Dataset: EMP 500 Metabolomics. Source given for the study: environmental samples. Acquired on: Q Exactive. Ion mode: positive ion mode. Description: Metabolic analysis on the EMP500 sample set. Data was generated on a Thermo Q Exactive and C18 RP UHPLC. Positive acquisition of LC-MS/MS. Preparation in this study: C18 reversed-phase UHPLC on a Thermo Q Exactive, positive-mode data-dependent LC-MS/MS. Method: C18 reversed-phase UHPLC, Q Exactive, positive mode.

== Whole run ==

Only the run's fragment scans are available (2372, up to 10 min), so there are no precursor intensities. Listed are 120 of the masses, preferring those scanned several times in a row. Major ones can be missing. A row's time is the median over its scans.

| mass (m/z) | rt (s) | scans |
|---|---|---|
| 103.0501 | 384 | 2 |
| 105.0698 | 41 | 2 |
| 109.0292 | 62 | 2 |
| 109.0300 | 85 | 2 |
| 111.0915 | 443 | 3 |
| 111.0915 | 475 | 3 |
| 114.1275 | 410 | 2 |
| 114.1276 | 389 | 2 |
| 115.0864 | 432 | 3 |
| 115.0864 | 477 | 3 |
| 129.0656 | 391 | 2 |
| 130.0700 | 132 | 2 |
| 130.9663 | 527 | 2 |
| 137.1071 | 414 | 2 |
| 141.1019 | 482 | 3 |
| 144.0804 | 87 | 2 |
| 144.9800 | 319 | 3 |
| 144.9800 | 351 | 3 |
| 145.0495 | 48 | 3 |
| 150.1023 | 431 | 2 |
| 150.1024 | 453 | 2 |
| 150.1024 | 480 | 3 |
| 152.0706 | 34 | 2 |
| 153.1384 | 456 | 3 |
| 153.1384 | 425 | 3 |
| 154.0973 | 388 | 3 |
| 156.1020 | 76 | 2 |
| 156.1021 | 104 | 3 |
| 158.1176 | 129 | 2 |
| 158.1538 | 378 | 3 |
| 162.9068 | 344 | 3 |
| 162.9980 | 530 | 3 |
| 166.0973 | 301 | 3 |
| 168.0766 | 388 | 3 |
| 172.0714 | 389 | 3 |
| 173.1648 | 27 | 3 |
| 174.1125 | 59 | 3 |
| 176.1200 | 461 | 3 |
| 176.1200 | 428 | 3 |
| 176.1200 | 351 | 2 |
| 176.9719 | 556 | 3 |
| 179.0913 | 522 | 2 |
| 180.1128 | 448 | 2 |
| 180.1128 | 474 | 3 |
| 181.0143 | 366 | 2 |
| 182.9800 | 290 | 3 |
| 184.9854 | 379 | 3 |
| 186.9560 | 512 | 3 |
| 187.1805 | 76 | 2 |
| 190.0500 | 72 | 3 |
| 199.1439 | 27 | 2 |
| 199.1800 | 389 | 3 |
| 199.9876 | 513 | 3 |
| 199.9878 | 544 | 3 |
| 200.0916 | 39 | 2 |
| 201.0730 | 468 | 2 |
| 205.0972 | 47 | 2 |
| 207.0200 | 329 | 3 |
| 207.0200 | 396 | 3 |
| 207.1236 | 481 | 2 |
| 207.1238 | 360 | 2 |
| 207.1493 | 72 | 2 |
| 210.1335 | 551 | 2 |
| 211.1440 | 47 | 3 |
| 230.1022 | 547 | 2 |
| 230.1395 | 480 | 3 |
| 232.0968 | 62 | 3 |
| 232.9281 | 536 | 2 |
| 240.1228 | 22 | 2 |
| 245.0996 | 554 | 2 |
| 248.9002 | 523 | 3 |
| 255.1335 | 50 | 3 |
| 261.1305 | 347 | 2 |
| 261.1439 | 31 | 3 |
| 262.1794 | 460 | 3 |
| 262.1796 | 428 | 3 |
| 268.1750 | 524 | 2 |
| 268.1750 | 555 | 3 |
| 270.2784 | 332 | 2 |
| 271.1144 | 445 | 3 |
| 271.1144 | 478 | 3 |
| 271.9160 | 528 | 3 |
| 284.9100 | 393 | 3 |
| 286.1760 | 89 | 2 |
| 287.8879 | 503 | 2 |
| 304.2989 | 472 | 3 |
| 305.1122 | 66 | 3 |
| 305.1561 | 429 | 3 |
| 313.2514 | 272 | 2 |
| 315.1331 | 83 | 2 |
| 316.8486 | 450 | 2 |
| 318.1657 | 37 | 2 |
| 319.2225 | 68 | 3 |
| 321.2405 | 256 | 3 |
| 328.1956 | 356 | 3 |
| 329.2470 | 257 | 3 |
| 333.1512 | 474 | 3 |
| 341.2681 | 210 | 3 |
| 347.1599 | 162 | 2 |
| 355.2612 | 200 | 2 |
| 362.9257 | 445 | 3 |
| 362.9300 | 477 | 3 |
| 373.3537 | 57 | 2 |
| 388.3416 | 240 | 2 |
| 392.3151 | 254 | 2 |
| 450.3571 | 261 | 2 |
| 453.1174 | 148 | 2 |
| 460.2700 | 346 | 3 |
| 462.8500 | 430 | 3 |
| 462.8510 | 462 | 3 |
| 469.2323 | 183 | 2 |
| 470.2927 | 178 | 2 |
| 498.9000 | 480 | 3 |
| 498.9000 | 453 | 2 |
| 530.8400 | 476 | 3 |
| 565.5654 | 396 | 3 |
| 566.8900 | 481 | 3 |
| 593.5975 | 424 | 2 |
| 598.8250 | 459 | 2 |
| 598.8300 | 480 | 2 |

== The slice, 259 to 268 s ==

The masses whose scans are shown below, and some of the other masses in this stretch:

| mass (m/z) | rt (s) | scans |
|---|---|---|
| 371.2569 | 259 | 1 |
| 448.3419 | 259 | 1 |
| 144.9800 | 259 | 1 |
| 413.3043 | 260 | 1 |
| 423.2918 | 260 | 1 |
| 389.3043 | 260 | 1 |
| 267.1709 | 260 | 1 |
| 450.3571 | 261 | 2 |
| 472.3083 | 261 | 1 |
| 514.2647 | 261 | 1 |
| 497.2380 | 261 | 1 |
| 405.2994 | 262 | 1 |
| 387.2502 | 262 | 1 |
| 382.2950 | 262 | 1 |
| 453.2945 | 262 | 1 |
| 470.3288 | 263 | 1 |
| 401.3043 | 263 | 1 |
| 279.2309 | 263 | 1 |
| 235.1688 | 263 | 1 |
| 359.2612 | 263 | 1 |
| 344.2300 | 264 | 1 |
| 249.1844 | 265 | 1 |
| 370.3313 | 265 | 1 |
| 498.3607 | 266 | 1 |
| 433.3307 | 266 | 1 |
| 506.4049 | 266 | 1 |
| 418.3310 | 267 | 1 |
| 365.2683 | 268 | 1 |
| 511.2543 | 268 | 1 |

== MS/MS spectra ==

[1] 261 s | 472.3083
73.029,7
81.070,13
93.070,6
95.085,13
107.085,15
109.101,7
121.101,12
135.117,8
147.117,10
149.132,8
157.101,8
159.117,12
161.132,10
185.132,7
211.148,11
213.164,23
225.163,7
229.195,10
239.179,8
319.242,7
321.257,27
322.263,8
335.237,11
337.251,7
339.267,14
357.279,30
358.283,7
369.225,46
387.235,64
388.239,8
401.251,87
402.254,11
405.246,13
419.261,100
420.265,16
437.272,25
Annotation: Likely formula C25H42O5S ([M+NH4]+, ion C25H46NO5S+). (p = 0.89). Class: Steroids and steroid derivatives.
Fragment ions: 73.029 C3H5O2+ | 81.070 C6H9+ | 93.070 C7H9+ | 95.085 C7H11+ | 107.085 C8H11+ | 109.101 C8H13+ | 121.101 C9H13+ | 135.117 C10H15+ | 147.117 C11H15+ | 149.132 C11H17+ | 157.101 C12H13+ | 159.117 C12H15+ | 161.132 C12H17+ | 185.132 C14H17+ | 211.148 C16H19+ | 213.164 C16H21+ | 225.163 C17H21+ | 229.195 C17H25+ | 239.179 C18H23+ | 319.242 C24H31+ | 321.257 C24H33+ | 335.237 C24H31O+ | 337.251 C24H33O+ | 339.267 C24H35O+ | 357.279 C24H37O2+ | 369.225 C24H33OS+ | 387.235 C24H35O2S+ | 401.251 C25H37O2S+ | 405.246 C24H37O3S+ | 419.261 C25H39O3S+ (loss of 2 H2O + NH3) | 437.272 C25H41O4S+ (loss of H2O + NH3)

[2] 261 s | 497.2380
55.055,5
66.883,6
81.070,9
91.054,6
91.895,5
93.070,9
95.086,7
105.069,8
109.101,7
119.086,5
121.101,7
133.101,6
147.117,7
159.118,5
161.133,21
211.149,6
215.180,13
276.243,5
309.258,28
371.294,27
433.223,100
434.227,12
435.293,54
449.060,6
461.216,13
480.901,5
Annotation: Mass differences fit 2 H2O to 461.216, CH2O2 + H2O to 433.223. Fragments with one fitting formula: 161.133 C12H17+, 147.117 C11H15+, 133.101 C10H13+, 121.101 C9H13+, 119.086 C9H11+, 109.101 C8H13+, 105.069 C8H9+, 95.086 C7H11+, 93.070 C7H9+, 91.054 C7H7+, 81.070 C6H9+. No confident formula. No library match.

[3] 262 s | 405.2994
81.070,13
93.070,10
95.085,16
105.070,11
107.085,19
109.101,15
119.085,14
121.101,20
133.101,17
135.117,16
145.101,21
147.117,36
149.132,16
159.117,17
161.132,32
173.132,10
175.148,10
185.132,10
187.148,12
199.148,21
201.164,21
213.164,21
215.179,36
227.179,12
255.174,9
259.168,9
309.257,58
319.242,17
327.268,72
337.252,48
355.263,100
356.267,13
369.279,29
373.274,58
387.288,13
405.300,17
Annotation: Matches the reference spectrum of methyl (3alpha)-3-hydroxy-12-oxocholan-24-oate. Formula C25H40O4, ion [M+H]+, structure COC(=O)CCC(C)C1CCC2C3CCC4CC(O)CCC4(C)C3CC(=O)C12C. (Lipids and lipid-like molecules > Steroids and steroid derivatives).
Fragment ions: 81.070 C6H9+ | 93.070 C7H9+ | 95.085 C7H11+ | 105.070 C8H9+ | 107.085 C8H11+ | 109.101 C8H13+ | 119.085 C9H11+ | 121.101 C9H13+ | 133.101 C10H13+ | 135.117 C10H15+ | 145.101 C11H13+ | 147.117 C11H15+ | 149.132 C11H17+ | 159.117 C12H15+ | 161.132 C12H17+ | 173.132 C13H17+ | 175.148 C13H19+ | 185.132 C14H17+ | 187.148 C14H19+ | 199.148 C15H19+ | 201.164 C15H21+ | 213.164 C16H21+ | 215.179 C16H23+ | 227.179 C17H23+ | 259.168 C17H23O2+ | 309.257 C23H33+ | 319.242 C24H31+ | 327.268 C23H35O+ (loss of C2H6O3) | 337.252 C24H33O+ | 355.263 C24H35O2+ | 369.279 C25H37O2+ (loss of 2 H2O) | 373.274 C24H37O3+ (loss of CH4O) | 387.288 C25H39O3+ (loss of H2O) | 405.300 C25H41O4+ precursor

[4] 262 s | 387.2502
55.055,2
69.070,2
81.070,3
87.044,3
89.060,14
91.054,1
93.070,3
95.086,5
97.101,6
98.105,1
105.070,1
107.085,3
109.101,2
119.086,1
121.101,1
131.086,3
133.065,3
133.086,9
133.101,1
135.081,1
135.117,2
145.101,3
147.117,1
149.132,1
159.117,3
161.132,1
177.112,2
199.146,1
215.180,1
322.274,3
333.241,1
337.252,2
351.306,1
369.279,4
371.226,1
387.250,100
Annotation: Ion formula probably C22H36NaO4+. (p = 0.75).
Fragment ions: 55.055 C4H7+ | 69.070 C5H9+ | 81.070 C6H9+ | 87.044 C4H7O2+ | 91.054 C7H7+ | 93.070 C7H9+ | 95.086 C7H11+ | 97.101 C7H13+ | 105.070 C8H9+ | 107.085 C8H11+ | 109.101 C8H13+ | 119.086 C9H11+ | 121.101 C9H13+ | 131.086 C10H11+ | 133.065 C9H9O+ | 133.101 C10H13+ | 135.081 C9H11O+ | 135.117 C10H15+ | 145.101 C11H13+ | 147.117 C11H15+ | 149.132 C11H17+ | 159.117 C12H15+ | 161.132 C12H17+ | 215.180 C16H23+ | 387.250 C22H36NaO4+ precursor

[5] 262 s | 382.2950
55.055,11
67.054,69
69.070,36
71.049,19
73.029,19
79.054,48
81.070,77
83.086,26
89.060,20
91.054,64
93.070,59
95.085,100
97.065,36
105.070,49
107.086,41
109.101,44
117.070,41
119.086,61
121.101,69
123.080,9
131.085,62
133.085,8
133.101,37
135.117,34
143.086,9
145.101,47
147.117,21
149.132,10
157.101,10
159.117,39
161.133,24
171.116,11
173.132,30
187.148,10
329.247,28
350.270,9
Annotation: Likely formula C22H36O4 ([M+NH4]+, ion C22H40NO4+). (p = 0.82).
Fragment ions: 55.055 C4H7+ | 67.054 C5H7+ | 69.070 C5H9+ | 71.049 C4H7O+ | 73.029 C3H5O2+ | 79.054 C6H7+ | 81.070 C6H9+ | 83.086 C6H11+ | 91.054 C7H7+ | 93.070 C7H9+ | 95.085 C7H11+ | 97.065 C6H9O+ | 105.070 C8H9+ | 107.086 C8H11+ | 109.101 C8H13+ | 117.070 C9H9+ | 119.086 C9H11+ | 121.101 C9H13+ | 123.080 C8H11O+ | 131.085 C10H11+ | 133.101 C10H13+ | 135.117 C10H15+ | 143.086 C11H11+ | 145.101 C11H13+ | 147.117 C11H15+ | 149.132 C11H17+ | 157.101 C12H13+ | 159.117 C12H15+ | 161.133 C12H17+ | 171.116 C13H15+ | 173.132 C13H17+ | 187.148 C14H19+ | 329.247 C22H33O2+ (loss of 2 H2O + NH3) | 350.270 C21H36NO3+ (loss of CH4O)

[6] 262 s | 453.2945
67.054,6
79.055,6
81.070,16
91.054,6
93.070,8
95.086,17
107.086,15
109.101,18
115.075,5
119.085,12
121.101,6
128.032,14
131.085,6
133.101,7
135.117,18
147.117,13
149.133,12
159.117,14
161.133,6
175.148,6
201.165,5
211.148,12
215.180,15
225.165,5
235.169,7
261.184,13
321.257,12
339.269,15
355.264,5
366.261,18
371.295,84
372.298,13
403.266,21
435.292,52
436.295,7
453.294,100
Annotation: Ion formula probably C27H42NaO4+. Another ion of the same compound would help confirm this. (p = 0.52).
Fragment ions: 67.054 C5H7+ | 79.055 C6H7+ | 81.070 C6H9+ | 91.054 C7H7+ | 93.070 C7H9+ | 95.086 C7H11+ | 107.086 C8H11+ | 109.101 C8H13+ | 115.075 C6H11O2+ | 119.085 C9H11+ | 121.101 C9H13+ | 131.085 C10H11+ | 133.101 C10H13+ | 135.117 C10H15+ | 147.117 C11H15+ | 149.133 C11H17+ | 159.117 C12H15+ | 161.133 C12H17+ | 175.148 C13H19+ | 201.165 C15H21+ | 211.148 C16H19+ | 215.180 C16H23+ | 225.165 C17H21+ | 235.169 C15H23O2+ | 339.269 C24H35O+ | 355.264 C24H35O2+ (loss of C3H7NaO2) | 371.295 C25H39O2+ (loss of C2H3NaO2) | 453.294 C27H42NaO4+ precursor

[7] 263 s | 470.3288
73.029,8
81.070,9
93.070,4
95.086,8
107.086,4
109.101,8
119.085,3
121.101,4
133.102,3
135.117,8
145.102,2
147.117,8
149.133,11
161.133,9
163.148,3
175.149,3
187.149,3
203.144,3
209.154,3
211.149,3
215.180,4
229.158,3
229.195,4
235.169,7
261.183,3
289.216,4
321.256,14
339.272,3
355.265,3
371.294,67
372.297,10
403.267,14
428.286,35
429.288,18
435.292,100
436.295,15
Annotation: Mass differences fit H2O + NH3 to 435.292. Fragments with one fitting formula: 161.133 C12H17+, 149.133 C11H17+, 147.117 C11H15+, 135.117 C10H15+, 109.101 C8H13+, 95.086 C7H11+, 81.070 C6H9+, 73.029 C3H5O2+. No confident formula. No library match.

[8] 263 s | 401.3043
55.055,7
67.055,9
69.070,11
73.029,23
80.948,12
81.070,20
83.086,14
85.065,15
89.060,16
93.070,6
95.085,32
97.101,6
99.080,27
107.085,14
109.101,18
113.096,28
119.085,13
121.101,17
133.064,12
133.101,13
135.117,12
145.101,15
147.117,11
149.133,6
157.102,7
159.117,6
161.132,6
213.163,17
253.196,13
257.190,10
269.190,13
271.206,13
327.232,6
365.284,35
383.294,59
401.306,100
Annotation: Ion formula C26H41O3+; adduct and structure open. (p = 1.00).
Fragment ions: 55.055 C4H7+ | 67.055 C5H7+ | 69.070 C5H9+ | 73.029 C3H5O2+ | 81.070 C6H9+ | 83.086 C6H11+ | 85.065 C5H9O+ | 93.070 C7H9+ | 95.085 C7H11+ | 97.101 C7H13+ | 99.080 C6H11O+ | 107.085 C8H11+ | 109.101 C8H13+ | 113.096 C7H13O+ | 119.085 C9H11+ | 121.101 C9H13+ | 133.064 C9H9O+ | 133.101 C10H13+ | 135.117 C10H15+ | 145.101 C11H13+ | 147.117 C11H15+ | 149.133 C11H17+ | 157.102 C12H13+ | 159.117 C12H15+ | 161.132 C12H17+ | 213.163 C16H21+ | 253.196 C19H25+ | 257.190 C18H25O+ | 269.190 C19H25O+ | 271.206 C19H27O+ | 327.232 C22H31O2+ (loss of C4H10O) | 365.284 C26H37O+ (loss of 2 H2O) | 383.294 C26H39O2+ (loss of H2O) | 401.306 C26H41O3+ precursor

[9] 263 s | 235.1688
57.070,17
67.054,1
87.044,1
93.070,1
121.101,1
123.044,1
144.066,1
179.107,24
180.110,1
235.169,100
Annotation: Likely 3,5-Ditert-butyl-4-hydroxybenzaldehyde, CC(C)(C)c1cc(C=O)cc(C(C)(C)C)c1O (C15H22O2, [M+H]+). (p = 0.88).
Candidates for C15H22O2 [M+H]+, with the chance of each: 3,5-Ditert-butyl-4-hydroxybenzaldehyde, CC(C)(C)c1cc(C=O)cc(C(C)(C)C)c1O 88% | 3,5-Di-tert-butylsalicylaldehyde, CC(C)(C)c1cc(C=O)c(O)c(C(C)(C)C)c1 6% | none of these 6%
Fragment ions: 57.070 C4H9+ | 93.070 C7H9+ | 121.101 C9H13+ | 123.044 C7H7O2+ | 179.107 C11H15O2+ (loss of C4H8) | 235.169 C15H23O2+ precursor

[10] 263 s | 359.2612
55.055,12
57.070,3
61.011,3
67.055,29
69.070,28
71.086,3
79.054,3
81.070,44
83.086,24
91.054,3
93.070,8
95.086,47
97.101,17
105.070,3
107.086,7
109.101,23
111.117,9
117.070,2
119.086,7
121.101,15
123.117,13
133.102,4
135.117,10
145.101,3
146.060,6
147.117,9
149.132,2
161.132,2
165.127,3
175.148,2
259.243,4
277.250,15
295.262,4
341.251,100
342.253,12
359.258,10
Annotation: Mass differences fit H2O to 341.251. Candidate ion formulas, none certain: C20H39O3S+, score 0.52. Under C20H39O3S+: assigned ions: 341.251 C20H37O2S+, 147.117 C11H15+, 135.117 C10H15+, 123.117 C9H15+, 121.101 C9H13+, 119.086 C9H11+, 111.117 C8H15+, 109.101 C8H13+, 107.086 C8H11+, 97.101 C7H13+, 95.086 C7H11+, 93.070 C7H9+, 83.086 C6H11+, 81.070 C6H9+, 69.070 C5H9+, 67.055 C5H7+, 55.055 C4H7+. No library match.

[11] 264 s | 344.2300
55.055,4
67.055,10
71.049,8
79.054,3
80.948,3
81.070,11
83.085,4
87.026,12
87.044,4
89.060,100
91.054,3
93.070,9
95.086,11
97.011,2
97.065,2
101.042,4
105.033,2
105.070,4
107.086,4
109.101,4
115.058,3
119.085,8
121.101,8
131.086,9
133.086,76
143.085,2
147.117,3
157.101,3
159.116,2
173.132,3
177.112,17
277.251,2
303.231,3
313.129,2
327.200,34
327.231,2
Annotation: Likely heptaethylene glycol, OCCOCCOCCOCCOCCOCCOCCO (C14H30O8, [M+NH4]+). (p = 0.89). Class: Organooxygen compounds.
Candidates for C14H30O8 [M+NH4]+, with the chance of each: heptaethylene glycol, OCCOCCOCCOCCOCCOCCOCCO 89% | none of these 11%
Fragment ions: 67.055 C5H7+ | 71.049 C4H7O+ | 81.070 C6H9+ | 87.044 C4H7O2+ | 89.060 C4H9O2+ | 93.070 C7H9+ | 95.086 C7H11+ | 107.086 C8H11+ | 109.101 C8H13+ | 119.085 C9H11+ | 121.101 C9H13+ | 131.086 C10H11+ | 133.086 C6H13O3+ | 177.112 C8H17O4+ | 327.200 C14H31O8+ (loss of NH3)

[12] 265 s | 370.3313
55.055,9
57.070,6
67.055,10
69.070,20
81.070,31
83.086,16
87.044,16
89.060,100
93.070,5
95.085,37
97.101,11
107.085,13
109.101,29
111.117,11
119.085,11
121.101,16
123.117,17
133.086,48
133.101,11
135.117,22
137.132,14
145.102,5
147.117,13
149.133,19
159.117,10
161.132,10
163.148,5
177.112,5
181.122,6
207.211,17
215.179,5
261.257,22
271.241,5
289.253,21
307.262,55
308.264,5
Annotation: Likely formula C22H40O3 ([M+NH4]+, ion C22H44NO3+). (p = 0.99).
Fragment ions: 55.055 C4H7+ | 57.070 C4H9+ | 67.055 C5H7+ | 69.070 C5H9+ | 81.070 C6H9+ | 83.086 C6H11+ | 87.044 C4H7O2+ | 93.070 C7H9+ | 95.085 C7H11+ | 97.101 C7H13+ | 107.085 C8H11+ | 109.101 C8H13+ | 111.117 C8H15+ | 119.085 C9H11+ | 121.101 C9H13+ | 123.117 C9H15+ | 133.101 C10H13+ | 135.117 C10H15+ | 137.132 C10H17+ | 145.102 C11H13+ | 147.117 C11H15+ | 149.133 C11H17+ | 159.117 C12H15+ | 161.132 C12H17+ | 163.148 C12H19+ | 181.122 C11H17O2+ | 207.211 C15H27+ | 261.257 C19H33+ | 271.241 C20H31+ | 289.253 C20H33O+ | 307.262 C20H35O2+

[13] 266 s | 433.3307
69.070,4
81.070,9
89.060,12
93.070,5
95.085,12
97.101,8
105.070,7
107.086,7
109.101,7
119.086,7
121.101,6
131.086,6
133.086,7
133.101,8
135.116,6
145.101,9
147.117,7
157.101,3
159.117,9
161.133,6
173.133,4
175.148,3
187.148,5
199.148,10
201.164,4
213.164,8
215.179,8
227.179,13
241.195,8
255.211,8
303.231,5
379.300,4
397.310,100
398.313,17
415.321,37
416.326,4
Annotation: Ion formula C27H45O4+; adduct and structure open. (p = 1.00). Class: Steroids and steroid derivatives.
Fragment ions: 81.070 C6H9+ | 93.070 C7H9+ | 95.085 C7H11+ | 97.101 C7H13+ | 105.070 C8H9+ | 107.086 C8H11+ | 109.101 C8H13+ | 119.086 C9H11+ | 121.101 C9H13+ | 131.086 C10H11+ | 133.101 C10H13+ | 135.116 C10H15+ | 145.101 C11H13+ | 147.117 C11H15+ | 159.117 C12H15+ | 161.133 C12H17+ | 173.133 C13H17+ | 187.148 C14H19+ | 199.148 C15H19+ | 201.164 C15H21+ | 213.164 C16H21+ | 215.179 C16H23+ | 227.179 C17H23+ | 241.195 C18H25+ | 255.211 C19H27+ | 303.231 C20H31O2+ | 379.300 C27H39O+ (loss of 3 H2O) | 397.310 C27H41O2+ (loss of 2 H2O) | 415.321 C27H43O3+ (loss of H2O)

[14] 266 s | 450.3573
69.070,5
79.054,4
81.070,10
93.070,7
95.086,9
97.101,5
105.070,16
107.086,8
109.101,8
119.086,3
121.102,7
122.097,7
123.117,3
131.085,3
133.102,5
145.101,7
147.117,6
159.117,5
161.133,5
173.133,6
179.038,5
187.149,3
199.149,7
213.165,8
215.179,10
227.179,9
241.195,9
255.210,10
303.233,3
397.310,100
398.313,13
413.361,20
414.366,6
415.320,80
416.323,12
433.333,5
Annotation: Likely formula C27H44O4 ([M+NH4]+, ion C27H48NO4+). (p = 0.96).
Fragment ions: 69.070 C5H9+ | 79.054 C6H7+ | 81.070 C6H9+ | 93.070 C7H9+ | 95.086 C7H11+ | 97.101 C7H13+ | 105.070 C8H9+ | 107.086 C8H11+ | 109.101 C8H13+ | 121.102 C9H13+ | 133.102 C10H13+ | 145.101 C11H13+ | 147.117 C11H15+ | 159.117 C12H15+ | 161.133 C12H17+ | 173.133 C13H17+ | 199.149 C15H19+ | 213.165 C16H21+ | 215.179 C16H23+ | 227.179 C17H23+ | 241.195 C18H25+ | 397.310 C27H41O2+ (loss of 2 H2O + NH3) | 415.320 C27H43O3+ (loss of H2O + NH3) | 433.333 C27H45O4+ (loss of NH3)

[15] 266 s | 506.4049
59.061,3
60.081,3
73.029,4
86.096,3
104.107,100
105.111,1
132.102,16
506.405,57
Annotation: Fragments with one fitting formula: 104.107 C5H14NO+. Often a marker: 104.107 (choline); isomers are possible. Candidate ion formulas, none certain: C27H56NO7+, score 0.75. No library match.

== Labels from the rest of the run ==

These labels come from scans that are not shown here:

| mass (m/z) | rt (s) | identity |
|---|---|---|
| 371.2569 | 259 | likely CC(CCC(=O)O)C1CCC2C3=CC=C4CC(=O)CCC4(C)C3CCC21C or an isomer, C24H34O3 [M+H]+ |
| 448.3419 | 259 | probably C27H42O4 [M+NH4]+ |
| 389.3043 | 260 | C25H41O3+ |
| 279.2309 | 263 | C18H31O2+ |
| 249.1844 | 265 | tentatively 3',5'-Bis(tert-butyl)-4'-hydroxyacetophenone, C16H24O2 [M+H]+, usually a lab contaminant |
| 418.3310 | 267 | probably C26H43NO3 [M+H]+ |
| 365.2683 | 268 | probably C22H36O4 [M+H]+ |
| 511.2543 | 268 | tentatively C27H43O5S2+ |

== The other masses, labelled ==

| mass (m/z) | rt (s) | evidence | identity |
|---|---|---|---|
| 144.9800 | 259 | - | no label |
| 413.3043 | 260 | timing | probably [M+H-H2O]+ of the molecule that gives 448.3419 (C27H42O4) |
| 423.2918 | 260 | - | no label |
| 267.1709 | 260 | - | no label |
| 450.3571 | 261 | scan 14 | probably C27H44O4 [M+NH4]+ |
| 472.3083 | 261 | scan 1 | probably C25H42O5S [M+NH4]+ |
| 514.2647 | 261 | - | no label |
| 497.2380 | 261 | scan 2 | no label |
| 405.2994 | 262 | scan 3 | putatively methyl (3alpha)-3-hydroxy-12-oxocholan-24-oate, C25H40O4 [M+H]+ |
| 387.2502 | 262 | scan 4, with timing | probably [M+Na]+ of the molecule that gives 382.2950 (C22H36O4) |
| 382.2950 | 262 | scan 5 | probably C22H36O4 [M+NH4]+ |
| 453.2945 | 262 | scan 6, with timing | probably [M+Na]+ of the molecule that gives 448.3419 (C27H42O4) |
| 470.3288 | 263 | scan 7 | no label |
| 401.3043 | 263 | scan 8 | C26H41O3+ |
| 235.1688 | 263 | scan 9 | likely 3,5-Ditert-butyl-4-hydroxybenzaldehyde, C15H22O2 [M+H]+, usually a lab contaminant |
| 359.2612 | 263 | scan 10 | no label |
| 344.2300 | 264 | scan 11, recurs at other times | likely heptaethylene glycol, C14H30O8 [M+NH4]+, usually a lab contaminant (perhaps background, or a peak's tail) |
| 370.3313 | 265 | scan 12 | probably C22H40O3 [M+NH4]+ |
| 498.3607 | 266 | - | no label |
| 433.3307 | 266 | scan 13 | C27H45O4+ |
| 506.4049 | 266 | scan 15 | no label |

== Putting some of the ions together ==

- At 259 s, 3 masses probably come from one molecule, C27H42O4: 448.3419 [M+NH4]+, 453.2945 [M+Na]+ and 413.3043 [M+H-H2O]+.
- At 262 s, 2 masses probably come from one molecule, C22H36O4: 382.2950 [M+NH4]+ and 387.2502 [M+Na]+.